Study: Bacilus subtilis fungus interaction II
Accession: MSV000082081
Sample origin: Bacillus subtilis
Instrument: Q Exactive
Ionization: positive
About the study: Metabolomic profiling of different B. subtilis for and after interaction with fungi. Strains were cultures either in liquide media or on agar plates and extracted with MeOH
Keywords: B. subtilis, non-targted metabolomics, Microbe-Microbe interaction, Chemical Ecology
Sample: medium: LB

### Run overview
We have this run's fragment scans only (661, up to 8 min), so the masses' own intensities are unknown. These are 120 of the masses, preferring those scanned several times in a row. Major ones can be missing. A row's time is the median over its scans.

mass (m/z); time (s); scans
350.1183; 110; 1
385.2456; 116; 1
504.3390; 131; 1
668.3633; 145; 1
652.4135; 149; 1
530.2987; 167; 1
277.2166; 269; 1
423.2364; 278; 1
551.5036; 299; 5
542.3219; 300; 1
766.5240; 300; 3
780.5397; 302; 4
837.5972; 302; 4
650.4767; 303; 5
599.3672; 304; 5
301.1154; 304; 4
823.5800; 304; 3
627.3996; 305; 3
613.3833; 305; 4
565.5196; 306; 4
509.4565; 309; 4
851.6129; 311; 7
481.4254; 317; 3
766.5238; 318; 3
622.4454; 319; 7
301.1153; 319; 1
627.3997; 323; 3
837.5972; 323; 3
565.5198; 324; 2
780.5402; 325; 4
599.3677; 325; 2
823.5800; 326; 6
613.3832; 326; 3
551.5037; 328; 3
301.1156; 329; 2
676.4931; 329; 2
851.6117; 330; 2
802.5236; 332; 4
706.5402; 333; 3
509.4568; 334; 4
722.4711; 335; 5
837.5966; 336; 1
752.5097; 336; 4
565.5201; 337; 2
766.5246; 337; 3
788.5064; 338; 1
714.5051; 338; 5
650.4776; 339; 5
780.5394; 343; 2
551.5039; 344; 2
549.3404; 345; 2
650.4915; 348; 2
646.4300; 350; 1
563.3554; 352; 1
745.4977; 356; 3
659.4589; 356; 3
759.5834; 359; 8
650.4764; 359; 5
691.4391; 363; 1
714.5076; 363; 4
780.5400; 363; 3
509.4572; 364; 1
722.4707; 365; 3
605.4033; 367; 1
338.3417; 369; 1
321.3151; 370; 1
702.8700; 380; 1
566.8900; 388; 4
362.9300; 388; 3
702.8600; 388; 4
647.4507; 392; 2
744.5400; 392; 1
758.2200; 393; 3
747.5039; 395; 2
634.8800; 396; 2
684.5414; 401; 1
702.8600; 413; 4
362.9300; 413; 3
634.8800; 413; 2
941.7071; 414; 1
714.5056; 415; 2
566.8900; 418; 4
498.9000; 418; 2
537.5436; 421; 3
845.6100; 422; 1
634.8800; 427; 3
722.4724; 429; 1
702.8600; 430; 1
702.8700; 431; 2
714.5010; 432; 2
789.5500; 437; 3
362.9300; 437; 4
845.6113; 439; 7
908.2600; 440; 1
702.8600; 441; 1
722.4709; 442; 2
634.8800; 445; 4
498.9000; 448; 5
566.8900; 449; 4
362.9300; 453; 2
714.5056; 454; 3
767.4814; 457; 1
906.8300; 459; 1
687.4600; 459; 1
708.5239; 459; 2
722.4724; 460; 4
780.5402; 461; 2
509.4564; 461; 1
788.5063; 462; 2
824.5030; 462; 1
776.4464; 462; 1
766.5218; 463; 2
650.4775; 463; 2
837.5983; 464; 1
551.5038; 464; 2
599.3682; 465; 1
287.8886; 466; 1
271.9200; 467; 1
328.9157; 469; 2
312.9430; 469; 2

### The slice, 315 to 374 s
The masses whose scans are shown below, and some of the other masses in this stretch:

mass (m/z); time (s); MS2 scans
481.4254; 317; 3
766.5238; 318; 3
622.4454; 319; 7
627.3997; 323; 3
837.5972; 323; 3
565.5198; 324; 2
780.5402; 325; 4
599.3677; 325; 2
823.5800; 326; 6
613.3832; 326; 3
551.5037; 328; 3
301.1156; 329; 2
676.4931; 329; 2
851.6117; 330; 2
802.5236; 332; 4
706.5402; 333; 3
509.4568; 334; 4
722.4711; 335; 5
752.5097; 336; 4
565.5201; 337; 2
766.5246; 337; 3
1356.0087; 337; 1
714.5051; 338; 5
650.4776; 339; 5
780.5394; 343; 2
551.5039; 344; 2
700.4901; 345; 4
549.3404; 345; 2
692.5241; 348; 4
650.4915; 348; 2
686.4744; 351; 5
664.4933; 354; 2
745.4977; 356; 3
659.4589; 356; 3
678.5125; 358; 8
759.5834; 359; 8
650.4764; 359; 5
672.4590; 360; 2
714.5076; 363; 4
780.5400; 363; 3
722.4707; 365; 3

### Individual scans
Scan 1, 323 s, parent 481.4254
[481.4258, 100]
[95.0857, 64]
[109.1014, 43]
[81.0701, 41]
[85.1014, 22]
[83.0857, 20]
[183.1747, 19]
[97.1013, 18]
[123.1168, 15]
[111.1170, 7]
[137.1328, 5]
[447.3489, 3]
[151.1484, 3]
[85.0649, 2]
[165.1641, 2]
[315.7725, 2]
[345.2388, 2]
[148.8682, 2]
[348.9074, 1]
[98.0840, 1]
Tentative composition C30H57O4+.
Peak formulas, by exact mass:
  81.0701 C6H9+
  83.0857 C6H11+
  85.1014 C6H13+
  95.0857 C7H11+
  97.1013 C7H13+
  109.1014 C8H13+
  111.1170 C8H15+
  123.1168 C9H15+
  137.1328 C10H17+
  151.1484 C11H19+
  183.1747 C12H23O+
  481.4258 precursor

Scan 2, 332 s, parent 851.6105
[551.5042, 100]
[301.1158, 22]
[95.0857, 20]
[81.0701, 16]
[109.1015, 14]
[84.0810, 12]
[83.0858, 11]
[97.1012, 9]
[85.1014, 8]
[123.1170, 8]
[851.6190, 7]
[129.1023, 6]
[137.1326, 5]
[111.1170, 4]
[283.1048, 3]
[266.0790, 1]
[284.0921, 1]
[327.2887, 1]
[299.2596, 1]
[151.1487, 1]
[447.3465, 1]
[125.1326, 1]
Likely formula C44H87N2O11P ([M+H]+, ion C44H88N2O11P+). Confidence 0.91. Class: Glycerophospholipids.
Peak formulas, by exact mass:
  81.0701 C6H9+
  83.0858 C6H11+
  84.0810 C5H10N+
  85.1014 C6H13+
  95.0857 C7H11+
  97.1012 C7H13+
  109.1015 C8H13+
  111.1170 C8H15+
  123.1170 C9H15+
  129.1023 C6H13N2O+
  137.1326 C10H17+
  851.6190 precursor
Structure candidates for C44H87N2O11P [M+H]+, most likely first:
  0.29 CCC(C)CCCCCCCCCCCCC(=O)OCC(COP(=O)(O)OCC(O)COC(=O)C(N)CCCCN)OC(=O)CCCCCCCCCCC(C)CC
  0.17 CCCCCCCCCCCCCCCC(=O)OCC(COP(=O)(O)OCC(O)COC(=O)C(N)CCCCN)OC(=O)CCCCCCCCCCCCCCC
  0.13 CCCCCCCCCCCCCCCCC(=O)OCC(COP(=O)(O)OCC(O)COC(=O)C(N)CCCCN)OC(=O)CCCCCCCCCCCCCC
  0.41 none of these

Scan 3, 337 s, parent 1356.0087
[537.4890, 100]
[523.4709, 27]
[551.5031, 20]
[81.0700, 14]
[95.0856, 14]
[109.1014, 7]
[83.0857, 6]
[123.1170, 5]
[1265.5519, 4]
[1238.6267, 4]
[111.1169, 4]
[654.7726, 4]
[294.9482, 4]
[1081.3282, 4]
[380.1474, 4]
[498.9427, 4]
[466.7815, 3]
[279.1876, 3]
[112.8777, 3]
The ion is C72H145N2O16P2+. Another ion of the same compound would help confirm this. Much of the strong signal is not assigned to this ion.

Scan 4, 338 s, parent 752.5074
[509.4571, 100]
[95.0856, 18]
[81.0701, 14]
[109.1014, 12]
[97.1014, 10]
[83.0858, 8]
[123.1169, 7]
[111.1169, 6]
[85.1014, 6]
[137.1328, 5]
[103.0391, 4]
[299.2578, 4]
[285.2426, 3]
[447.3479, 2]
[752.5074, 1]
Low-mass fragments fit 137.1328 C10H17+, 123.1169 C9H15+, 111.1169 C8H15+, 109.1014 C8H13+, 97.1014 C7H13+, 95.0856 C7H11+, 85.1014 C6H13+, 83.0858 C6H11+, 81.0701 C6H9+. No formula scored well. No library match.

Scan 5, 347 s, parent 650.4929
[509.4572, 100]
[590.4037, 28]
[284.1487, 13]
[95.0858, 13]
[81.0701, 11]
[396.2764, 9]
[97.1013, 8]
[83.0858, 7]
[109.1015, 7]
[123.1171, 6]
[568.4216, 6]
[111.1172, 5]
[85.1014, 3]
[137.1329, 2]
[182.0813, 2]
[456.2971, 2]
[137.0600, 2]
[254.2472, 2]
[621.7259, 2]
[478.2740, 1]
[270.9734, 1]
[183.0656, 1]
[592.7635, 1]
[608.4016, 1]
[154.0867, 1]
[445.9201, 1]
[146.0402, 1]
Low-mass fragments fit 123.1171 C9H15+, 109.1015 C8H13+, 97.1013 C7H13+, 95.0858 C7H11+, 83.0858 C6H11+, 81.0701 C6H9+. No formula scored well. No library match.

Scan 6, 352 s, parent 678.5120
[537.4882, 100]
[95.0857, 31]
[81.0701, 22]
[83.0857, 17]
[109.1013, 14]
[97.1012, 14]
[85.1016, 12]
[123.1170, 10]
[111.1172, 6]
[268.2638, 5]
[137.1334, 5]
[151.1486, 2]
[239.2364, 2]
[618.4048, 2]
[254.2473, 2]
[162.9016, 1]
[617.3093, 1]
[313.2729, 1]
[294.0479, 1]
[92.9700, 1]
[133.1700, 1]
The ion is C36H73NO8P+. Confidence 1.00.
Peak formulas, by exact mass:
  81.0701 C6H9+
  83.0857 C6H11+
  85.1016 C6H13+
  95.0857 C7H11+
  97.1012 C7H13+
  109.1013 C8H13+
  111.1172 C8H15+
  123.1170 C9H15+
  137.1334 C10H17+
  268.2638 C17H34NO+
  537.4882 C34H65O4+ loss of C2H8NO4P

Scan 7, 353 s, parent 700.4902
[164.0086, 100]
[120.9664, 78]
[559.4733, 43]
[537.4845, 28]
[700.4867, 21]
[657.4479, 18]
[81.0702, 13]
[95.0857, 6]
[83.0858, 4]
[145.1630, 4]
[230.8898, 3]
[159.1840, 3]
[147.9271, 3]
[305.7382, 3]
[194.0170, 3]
Likely formula C36H72NO8P ([M+Na]+, ion C36H72NNaO8P+). Confidence 0.99.
Peak formulas, by exact mass:
  81.0702 C6H9+
  95.0857 C7H11+
  164.0086 C2H8NNaO4P+
  537.4845 C32H66NaO4+ loss of C4H6NO4P
  657.4479 C34H67NaO8P+ loss of C2H5N
  700.4867 precursor

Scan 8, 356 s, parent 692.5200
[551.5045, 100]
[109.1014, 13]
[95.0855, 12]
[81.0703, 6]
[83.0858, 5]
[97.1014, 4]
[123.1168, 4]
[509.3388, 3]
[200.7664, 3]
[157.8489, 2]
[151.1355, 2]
phosphatidylethanolamine; PE 32:0; C37H74NO8P; [M+H]+.
Peak formulas, by exact mass:
  81.0703 C6H9+
  83.0858 C6H11+
  95.0855 C7H11+
  97.1014 C7H13+
  109.1014 C8H13+
  551.5045 C35H67O4+ loss of C2H8NO4P

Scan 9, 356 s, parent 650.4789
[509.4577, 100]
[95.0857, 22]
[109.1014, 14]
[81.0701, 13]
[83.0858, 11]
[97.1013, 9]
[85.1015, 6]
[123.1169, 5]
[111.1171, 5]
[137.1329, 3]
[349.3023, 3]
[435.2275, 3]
phosphatidylethanolamine; PE 29:0; C34H68NO8P; [M+H]+.
Peak formulas, by exact mass:
  81.0701 C6H9+
  83.0858 C6H11+
  85.1015 C6H13+
  95.0857 C7H11+
  97.1013 C7H13+
  109.1014 C8H13+
  111.1171 C8H15+
  123.1169 C9H15+
  509.4577 C32H61O4+ loss of C2H8NO4P

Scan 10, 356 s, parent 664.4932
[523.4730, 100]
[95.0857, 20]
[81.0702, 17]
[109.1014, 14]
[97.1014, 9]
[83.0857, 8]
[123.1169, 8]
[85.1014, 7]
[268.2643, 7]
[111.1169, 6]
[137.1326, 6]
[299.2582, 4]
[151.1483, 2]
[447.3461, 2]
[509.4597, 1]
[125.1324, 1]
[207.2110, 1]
[M+H]+ of PE 30:0, C35H70NO8P (rule-based lipid annotation).
Peak formulas, by exact mass:
  81.0702 C6H9+
  83.0857 C6H11+
  85.1014 C6H13+
  95.0857 C7H11+
  97.1014 C7H13+
  109.1014 C8H13+
  111.1169 C8H15+
  123.1169 C9H15+
  137.1326 C10H17+
  268.2643 C17H34NO+
  523.4730 C33H63O4+ loss of C2H8NO4P

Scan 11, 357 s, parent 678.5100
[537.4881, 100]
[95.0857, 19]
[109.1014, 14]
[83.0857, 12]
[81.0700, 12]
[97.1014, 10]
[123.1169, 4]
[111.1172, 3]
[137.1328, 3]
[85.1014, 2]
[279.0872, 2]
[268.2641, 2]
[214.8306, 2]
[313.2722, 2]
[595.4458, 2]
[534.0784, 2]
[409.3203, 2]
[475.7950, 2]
Fragments are those of a phosphatidylethanolamine. Mass fits PE 31:0, C36H72NO8P, as [M+H]+.
Peak formulas, by exact mass:
  81.0700 C6H9+
  83.0857 C6H11+
  95.0857 C7H11+
  97.1014 C7H13+
  109.1014 C8H13+
  123.1169 C9H15+
  537.4881 C34H65O4+ loss of C2H8NO4P

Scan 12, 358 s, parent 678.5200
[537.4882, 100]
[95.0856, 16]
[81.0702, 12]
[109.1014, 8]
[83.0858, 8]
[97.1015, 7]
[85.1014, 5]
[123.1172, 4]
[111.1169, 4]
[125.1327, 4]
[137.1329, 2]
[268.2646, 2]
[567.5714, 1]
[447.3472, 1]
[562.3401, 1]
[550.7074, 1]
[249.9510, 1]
Low-mass fragments fit 109.1014 C8H13+, 97.1015 C7H13+, 95.0856 C7H11+, 83.0858 C6H11+, 81.0702 C6H9+. No formula scored well. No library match.

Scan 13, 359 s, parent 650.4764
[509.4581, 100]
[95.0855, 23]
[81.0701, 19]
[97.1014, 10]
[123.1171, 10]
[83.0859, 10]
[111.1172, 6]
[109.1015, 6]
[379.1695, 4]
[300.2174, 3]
[M+H]+ of PE 29:0, C34H68NO8P (rule-based lipid annotation).
Peak formulas, by exact mass:
  81.0701 C6H9+
  83.0859 C6H11+
  95.0855 C7H11+
  97.1014 C7H13+
  109.1015 C8H13+
  111.1172 C8H15+
  123.1171 C9H15+
  509.4581 C32H61O4+ loss of C2H8NO4P

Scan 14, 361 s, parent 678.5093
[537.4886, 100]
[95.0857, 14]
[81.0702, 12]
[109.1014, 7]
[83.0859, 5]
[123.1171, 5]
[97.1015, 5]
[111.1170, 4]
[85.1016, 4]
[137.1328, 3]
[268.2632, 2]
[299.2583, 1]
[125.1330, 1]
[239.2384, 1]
[M+H]+ of PE 31:0, C36H72NO8P (rule-based lipid annotation).
Peak formulas, by exact mass:
  81.0702 C6H9+
  83.0859 C6H11+
  95.0857 C7H11+
  97.1015 C7H13+
  109.1014 C8H13+
  111.1170 C8H15+
  123.1171 C9H15+
  537.4886 C34H65O4+ loss of C2H8NO4P

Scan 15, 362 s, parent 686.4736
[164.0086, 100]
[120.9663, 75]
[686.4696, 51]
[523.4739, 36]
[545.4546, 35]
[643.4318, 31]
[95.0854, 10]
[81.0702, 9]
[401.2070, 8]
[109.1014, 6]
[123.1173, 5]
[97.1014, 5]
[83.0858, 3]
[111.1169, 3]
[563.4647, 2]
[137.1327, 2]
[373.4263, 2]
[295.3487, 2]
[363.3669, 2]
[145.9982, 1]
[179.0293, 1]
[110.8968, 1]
Likely formula C35H70NO8P ([M+Na]+, ion C35H70NNaO8P+). Confidence 0.95.
Peak formulas, by exact mass:
  81.0702 C6H9+
  95.0854 C7H11+
  97.1014 C7H13+
  109.1014 C8H13+
  123.1173 C9H15+
  164.0086 C2H8NNaO4P+
  401.2070 C18H35NaO6P+
  523.4739 C33H63O4+ loss of C2H7NNaO4P
  545.4546 C33H62NaO4+ loss of C2H8NO4P
  643.4318 C33H65NaO8P+ loss of C2H5N
  686.4696 precursor

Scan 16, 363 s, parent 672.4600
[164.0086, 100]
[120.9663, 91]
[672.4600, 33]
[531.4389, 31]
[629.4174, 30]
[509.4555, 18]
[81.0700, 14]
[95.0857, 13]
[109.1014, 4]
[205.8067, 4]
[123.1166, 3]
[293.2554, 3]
Lipid PE 29:0 (C34H68NO8P, [M+Na]+); chains and positions are not fixed. Confidence 0.99.
Peak formulas, by exact mass:
  81.0700 C6H9+
  95.0857 C7H11+
  164.0086 C2H8NNaO4P+
  531.4389 C32H60NaO4+ loss of C2H8NO4P
  629.4174 C32H63NaO8P+ loss of C2H5N
  672.4600 precursor

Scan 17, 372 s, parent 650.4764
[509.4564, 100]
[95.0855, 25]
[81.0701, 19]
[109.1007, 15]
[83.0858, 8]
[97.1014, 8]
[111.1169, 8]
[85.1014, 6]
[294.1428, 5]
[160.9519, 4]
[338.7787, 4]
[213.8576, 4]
phosphatidylethanolamine; PE 29:0; C34H68NO8P; [M+H]+.
Peak formulas, by exact mass:
  81.0701 C6H9+
  83.0858 C6H11+
  85.1014 C6H13+
  95.0855 C7H11+
  97.1014 C7H13+
  109.1007 C8H13+
  111.1169 C8H15+
  509.4564 C32H61O4+ loss of C2H8NO4P

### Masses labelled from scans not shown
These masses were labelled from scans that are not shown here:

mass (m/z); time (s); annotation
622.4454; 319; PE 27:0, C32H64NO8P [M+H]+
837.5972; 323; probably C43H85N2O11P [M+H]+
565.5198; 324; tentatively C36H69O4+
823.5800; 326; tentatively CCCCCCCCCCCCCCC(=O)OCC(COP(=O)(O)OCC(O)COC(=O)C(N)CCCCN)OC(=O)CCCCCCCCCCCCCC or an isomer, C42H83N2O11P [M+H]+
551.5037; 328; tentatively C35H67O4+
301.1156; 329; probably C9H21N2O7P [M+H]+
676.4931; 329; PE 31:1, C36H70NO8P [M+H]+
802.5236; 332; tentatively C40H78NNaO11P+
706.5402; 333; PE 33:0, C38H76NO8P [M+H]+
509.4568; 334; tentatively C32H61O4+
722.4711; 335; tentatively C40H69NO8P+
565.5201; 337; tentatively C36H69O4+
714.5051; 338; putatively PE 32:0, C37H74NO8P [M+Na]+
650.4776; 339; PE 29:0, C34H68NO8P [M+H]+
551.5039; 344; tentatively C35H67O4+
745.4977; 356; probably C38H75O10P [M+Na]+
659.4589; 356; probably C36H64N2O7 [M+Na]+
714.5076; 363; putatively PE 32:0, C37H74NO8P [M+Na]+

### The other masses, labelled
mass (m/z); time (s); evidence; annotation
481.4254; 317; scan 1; tentatively C30H57O4+
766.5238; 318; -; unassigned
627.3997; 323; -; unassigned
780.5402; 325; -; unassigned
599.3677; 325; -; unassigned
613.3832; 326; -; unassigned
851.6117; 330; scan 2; probably C44H87N2O11P [M+H]+
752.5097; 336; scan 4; unassigned
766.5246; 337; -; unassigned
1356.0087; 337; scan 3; probably C72H145N2O16P2+ (the spectrum may be mixed)
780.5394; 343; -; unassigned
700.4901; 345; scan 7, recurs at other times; probably C36H72NO8P [M+Na]+ (perhaps background, or a peak's tail)
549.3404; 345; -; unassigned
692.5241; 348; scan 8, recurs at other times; PE 32:0, C37H74NO8P [M+H]+ (perhaps background, or a peak's tail)
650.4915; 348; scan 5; unassigned
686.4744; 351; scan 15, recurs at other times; probably C35H70NO8P [M+Na]+ (perhaps background, or a peak's tail)
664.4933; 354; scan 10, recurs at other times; PE 30:0, C35H70NO8P [M+H]+ (perhaps background, or a peak's tail)
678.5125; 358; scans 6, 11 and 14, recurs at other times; PE 31:0, C36H72NO8P [M+H]+ (perhaps background, or a peak's tail)
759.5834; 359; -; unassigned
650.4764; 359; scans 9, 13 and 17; PE 29:0, C34H68NO8P [M+H]+
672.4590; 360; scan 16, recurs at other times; PE 29:0, C34H68NO8P [M+Na]+ (perhaps background, or a peak's tail)
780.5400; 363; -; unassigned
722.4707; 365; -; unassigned